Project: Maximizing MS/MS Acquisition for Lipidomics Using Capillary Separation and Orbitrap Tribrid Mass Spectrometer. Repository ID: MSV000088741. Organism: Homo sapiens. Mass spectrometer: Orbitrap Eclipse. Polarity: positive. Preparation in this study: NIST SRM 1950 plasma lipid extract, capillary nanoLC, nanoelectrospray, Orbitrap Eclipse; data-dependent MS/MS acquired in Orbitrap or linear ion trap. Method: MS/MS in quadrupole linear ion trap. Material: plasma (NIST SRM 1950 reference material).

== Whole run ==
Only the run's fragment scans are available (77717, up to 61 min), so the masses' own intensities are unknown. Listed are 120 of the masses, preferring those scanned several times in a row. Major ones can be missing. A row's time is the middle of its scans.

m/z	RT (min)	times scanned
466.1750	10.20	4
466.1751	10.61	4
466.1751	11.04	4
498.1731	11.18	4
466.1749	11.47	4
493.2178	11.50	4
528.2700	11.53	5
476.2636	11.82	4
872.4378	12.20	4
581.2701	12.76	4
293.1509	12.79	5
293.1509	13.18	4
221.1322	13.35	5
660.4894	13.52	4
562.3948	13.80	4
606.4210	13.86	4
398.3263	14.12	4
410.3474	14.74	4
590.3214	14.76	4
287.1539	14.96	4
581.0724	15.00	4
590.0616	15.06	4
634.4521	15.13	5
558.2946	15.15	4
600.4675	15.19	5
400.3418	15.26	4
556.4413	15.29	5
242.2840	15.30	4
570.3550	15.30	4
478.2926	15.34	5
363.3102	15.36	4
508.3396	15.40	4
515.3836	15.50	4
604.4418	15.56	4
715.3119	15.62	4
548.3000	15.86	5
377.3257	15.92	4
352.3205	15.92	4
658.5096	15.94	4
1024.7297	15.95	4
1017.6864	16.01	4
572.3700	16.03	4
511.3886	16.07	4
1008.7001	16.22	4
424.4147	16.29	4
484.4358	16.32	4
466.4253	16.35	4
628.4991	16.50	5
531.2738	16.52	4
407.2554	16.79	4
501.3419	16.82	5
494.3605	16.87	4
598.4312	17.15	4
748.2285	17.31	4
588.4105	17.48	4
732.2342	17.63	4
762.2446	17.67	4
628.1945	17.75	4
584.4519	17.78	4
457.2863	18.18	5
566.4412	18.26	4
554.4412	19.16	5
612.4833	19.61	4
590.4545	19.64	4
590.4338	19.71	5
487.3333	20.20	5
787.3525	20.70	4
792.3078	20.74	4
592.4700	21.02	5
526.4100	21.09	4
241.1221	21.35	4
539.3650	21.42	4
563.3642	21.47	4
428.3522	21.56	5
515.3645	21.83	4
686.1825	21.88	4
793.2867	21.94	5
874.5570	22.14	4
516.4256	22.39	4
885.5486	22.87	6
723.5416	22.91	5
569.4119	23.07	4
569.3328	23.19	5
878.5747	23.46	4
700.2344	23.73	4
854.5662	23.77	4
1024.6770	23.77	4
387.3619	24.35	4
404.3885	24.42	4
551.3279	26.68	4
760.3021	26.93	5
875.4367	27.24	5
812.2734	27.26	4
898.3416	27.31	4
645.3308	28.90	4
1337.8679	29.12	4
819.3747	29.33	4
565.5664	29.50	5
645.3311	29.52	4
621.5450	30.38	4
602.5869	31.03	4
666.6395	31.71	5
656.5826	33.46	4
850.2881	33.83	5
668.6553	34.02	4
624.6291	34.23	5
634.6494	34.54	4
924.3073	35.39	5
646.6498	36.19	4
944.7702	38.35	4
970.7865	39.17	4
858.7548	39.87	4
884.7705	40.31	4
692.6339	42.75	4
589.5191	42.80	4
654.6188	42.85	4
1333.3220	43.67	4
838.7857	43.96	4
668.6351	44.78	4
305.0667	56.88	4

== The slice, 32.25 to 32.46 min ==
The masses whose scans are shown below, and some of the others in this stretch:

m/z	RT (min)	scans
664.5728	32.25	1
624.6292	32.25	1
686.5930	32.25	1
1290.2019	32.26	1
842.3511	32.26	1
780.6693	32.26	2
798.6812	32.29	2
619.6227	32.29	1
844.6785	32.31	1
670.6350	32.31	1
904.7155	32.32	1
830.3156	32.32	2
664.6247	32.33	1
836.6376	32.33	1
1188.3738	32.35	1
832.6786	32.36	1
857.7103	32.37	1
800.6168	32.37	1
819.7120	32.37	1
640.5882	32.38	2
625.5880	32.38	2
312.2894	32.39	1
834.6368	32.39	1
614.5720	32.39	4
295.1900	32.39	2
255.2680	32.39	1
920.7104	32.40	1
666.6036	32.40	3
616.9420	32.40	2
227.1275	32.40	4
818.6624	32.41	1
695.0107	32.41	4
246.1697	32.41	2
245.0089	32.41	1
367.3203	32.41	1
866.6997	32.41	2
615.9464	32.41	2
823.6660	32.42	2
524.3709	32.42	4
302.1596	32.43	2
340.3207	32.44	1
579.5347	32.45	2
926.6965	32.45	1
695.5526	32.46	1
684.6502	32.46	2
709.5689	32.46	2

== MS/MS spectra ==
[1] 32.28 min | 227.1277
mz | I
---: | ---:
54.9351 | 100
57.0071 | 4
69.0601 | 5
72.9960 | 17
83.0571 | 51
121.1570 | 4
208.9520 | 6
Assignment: Composition C12H19O4+; not identified further. This scan alone may not settle the call. Some main peaks are unassigned, so the spectrum may be mixed.

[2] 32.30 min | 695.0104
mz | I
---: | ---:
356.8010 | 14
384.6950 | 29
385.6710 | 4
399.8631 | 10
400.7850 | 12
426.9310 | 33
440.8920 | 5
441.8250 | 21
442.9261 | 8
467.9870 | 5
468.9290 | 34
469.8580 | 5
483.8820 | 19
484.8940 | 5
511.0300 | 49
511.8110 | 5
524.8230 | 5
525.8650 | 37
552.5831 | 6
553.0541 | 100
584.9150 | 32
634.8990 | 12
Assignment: Likely inorganic or metal-containing ion.

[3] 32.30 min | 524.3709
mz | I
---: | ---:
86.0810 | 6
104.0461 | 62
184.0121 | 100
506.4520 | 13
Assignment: Composition C26H55NO7P+; not identified further. Likely class: Glycerophospholipids.

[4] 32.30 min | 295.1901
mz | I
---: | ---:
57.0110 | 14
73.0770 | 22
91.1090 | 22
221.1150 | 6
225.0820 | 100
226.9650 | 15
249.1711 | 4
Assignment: Likely siloxane background ion. This scan alone may not settle the call.

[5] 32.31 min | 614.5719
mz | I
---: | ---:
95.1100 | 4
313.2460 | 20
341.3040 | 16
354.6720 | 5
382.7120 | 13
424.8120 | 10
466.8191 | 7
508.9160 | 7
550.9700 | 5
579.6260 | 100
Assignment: Tentative composition C37H76NO5+. Some main peaks are unassigned, so the spectrum may be mixed.

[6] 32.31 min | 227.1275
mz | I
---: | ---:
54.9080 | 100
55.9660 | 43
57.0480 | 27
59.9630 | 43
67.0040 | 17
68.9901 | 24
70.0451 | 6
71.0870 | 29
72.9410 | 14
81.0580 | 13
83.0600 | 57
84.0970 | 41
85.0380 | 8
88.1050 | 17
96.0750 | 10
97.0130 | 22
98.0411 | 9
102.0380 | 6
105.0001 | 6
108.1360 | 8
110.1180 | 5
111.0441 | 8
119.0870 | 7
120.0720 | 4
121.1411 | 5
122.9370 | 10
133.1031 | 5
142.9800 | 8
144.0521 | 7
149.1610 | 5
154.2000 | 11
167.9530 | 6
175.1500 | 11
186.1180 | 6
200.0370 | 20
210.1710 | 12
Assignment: Composition C12H19O4+; not identified further. This scan alone may not settle the call. Some main peaks are unassigned, so the spectrum may be mixed.

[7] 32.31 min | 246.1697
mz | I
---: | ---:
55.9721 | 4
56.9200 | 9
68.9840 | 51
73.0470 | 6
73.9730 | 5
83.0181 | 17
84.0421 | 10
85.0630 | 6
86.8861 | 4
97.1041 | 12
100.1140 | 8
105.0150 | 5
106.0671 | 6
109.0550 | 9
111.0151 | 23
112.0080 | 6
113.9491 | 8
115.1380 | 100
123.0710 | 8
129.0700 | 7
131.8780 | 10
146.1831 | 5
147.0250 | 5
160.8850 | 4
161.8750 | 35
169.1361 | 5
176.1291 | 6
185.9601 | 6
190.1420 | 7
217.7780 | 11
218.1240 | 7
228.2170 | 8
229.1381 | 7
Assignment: Tentative composition C12H24NO4+. Some main peaks are unassigned, so the spectrum may be mixed.

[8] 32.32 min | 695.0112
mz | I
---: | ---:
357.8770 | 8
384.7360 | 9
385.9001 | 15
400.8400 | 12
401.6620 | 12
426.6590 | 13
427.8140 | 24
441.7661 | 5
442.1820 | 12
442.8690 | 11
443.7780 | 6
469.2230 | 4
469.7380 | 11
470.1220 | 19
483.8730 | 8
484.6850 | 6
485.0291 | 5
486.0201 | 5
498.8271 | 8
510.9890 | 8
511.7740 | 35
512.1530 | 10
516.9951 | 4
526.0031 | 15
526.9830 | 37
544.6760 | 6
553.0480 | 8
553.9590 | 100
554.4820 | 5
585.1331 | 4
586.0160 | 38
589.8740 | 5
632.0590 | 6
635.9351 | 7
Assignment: Likely inorganic or metal-containing ion.

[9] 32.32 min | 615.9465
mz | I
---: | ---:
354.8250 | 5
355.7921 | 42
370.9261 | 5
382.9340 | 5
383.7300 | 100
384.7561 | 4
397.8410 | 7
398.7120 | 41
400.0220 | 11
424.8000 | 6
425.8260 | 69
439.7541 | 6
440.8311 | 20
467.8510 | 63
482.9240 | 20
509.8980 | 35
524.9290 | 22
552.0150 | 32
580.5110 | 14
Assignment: Likely inorganic or metal-containing ion.

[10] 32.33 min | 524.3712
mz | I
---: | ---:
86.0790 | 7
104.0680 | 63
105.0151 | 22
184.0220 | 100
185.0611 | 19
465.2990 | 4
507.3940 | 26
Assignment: Composition C26H55NO7P+; not identified further. This scan alone may not settle the call. Some main peaks are unassigned, so the spectrum may be mixed.

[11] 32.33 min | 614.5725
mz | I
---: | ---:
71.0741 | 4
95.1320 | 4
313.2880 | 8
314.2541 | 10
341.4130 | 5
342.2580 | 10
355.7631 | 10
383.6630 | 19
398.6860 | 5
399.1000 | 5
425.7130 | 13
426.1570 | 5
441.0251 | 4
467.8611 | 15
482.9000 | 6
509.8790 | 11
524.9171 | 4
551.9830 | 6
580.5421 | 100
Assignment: Tentative composition C37H76NO5+.
Peak formulas, by exact mass: m/z 313.2880 C23H37+

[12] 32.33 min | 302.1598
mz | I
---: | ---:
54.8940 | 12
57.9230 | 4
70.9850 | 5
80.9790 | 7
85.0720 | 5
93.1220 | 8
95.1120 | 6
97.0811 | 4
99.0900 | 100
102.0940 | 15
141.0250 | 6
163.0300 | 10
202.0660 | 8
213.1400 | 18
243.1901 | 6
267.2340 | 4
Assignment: Composition C14H24NO6+; not identified further. This scan alone may not settle the call.

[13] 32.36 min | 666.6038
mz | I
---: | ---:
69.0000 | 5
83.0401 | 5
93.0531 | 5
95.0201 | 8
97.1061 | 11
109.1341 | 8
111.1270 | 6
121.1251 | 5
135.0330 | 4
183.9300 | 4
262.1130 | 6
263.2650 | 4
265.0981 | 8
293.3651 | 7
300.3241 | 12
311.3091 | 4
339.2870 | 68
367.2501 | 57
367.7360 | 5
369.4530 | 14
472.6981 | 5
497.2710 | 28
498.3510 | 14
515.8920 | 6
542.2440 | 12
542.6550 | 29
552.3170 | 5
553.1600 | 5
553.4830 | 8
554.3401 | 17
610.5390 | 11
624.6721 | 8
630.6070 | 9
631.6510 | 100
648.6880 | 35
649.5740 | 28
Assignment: Tentative composition C41H80NO5+. Some main peaks are unassigned, so the spectrum may be mixed.

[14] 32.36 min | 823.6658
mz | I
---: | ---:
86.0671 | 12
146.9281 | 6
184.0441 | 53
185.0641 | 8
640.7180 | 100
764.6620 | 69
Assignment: Composition C46H93N2NaO6P+; not identified further. This scan alone may not settle the call.

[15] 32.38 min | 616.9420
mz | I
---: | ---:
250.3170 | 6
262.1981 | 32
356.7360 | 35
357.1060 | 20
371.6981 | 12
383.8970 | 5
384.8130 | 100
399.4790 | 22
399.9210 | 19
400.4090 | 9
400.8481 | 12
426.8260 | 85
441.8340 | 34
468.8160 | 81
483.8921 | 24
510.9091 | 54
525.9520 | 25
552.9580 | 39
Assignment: Likely inorganic or metal-containing ion.

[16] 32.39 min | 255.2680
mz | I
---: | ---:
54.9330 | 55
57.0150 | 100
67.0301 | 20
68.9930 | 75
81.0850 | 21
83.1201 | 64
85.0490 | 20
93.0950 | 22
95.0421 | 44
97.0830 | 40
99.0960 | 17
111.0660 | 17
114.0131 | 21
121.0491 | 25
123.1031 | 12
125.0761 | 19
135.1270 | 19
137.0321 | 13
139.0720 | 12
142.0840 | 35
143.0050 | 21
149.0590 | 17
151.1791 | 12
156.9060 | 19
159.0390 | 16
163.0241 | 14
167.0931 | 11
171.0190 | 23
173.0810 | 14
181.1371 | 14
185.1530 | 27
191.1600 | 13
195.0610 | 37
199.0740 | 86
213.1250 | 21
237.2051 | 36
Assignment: No confident match or formula.

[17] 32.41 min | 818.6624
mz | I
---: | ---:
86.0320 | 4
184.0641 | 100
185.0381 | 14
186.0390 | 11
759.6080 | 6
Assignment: A weak lead: PC 38:0, C46H92NO8P, [M+H]+.
Peak formulas, by exact mass: m/z 186.0390 C7H8NO5+

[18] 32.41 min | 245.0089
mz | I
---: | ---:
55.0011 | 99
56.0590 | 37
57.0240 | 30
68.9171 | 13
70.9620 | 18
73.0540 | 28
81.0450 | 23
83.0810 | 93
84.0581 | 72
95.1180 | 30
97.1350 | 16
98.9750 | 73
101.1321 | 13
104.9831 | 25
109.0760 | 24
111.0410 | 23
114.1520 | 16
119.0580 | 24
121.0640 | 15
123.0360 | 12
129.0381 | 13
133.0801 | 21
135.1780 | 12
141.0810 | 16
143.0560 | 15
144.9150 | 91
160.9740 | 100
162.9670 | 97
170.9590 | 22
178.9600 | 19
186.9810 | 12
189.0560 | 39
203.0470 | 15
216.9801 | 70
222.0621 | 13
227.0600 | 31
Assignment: Unassigned.

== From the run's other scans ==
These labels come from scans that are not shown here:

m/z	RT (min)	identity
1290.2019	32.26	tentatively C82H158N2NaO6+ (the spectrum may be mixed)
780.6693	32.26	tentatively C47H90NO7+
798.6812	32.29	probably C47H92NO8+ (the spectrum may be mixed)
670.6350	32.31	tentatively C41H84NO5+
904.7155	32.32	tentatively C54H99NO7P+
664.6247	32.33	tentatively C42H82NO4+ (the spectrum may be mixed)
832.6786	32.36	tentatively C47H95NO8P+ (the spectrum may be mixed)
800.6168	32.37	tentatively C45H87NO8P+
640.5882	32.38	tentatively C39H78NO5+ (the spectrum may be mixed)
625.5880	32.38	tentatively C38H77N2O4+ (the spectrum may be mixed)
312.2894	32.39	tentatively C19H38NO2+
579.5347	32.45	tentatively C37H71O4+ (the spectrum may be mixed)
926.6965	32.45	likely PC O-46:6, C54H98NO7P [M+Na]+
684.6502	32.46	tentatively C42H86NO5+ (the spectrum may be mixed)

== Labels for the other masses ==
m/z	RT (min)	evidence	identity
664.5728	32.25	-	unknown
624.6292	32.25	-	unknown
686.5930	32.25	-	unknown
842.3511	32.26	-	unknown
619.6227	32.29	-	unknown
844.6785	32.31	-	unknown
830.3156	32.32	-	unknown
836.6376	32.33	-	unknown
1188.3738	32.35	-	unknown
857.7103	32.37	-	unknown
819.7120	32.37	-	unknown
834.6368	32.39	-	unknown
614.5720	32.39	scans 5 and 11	tentatively C37H76NO5+ (the spectrum may be mixed)
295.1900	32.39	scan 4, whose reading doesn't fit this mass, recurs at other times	unknown (perhaps background, or a peak's tail)
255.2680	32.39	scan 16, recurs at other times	unknown (perhaps background, or a peak's tail)
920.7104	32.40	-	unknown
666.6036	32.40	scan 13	tentatively C41H80NO5+ (the spectrum may be mixed)
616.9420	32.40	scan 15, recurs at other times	probably an inorganic or metal-containing ion (perhaps background, or a peak's tail)
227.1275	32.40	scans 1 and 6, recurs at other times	probably C12H19O4+ (the spectrum may be mixed) (perhaps background, or a peak's tail)
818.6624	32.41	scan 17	tentatively PC 38:0, C46H92NO8P [M+H]+
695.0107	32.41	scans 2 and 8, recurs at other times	probably an inorganic or metal-containing ion (perhaps background, or a peak's tail)
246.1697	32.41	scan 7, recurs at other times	tentatively C12H24NO4+ (the spectrum may be mixed) (perhaps background, or a peak's tail)
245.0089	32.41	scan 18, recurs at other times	unknown (perhaps background, or a peak's tail)
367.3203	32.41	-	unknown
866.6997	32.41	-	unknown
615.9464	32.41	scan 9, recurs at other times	probably an inorganic or metal-containing ion (perhaps background, or a peak's tail)
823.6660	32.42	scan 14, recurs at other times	probably C46H93N2NaO6P+ (perhaps background, or a peak's tail)
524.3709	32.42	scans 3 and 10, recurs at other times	C26H55NO7P+ (perhaps background, or a peak's tail)
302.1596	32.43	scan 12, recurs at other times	probably C14H24NO6+ (perhaps background, or a peak's tail)
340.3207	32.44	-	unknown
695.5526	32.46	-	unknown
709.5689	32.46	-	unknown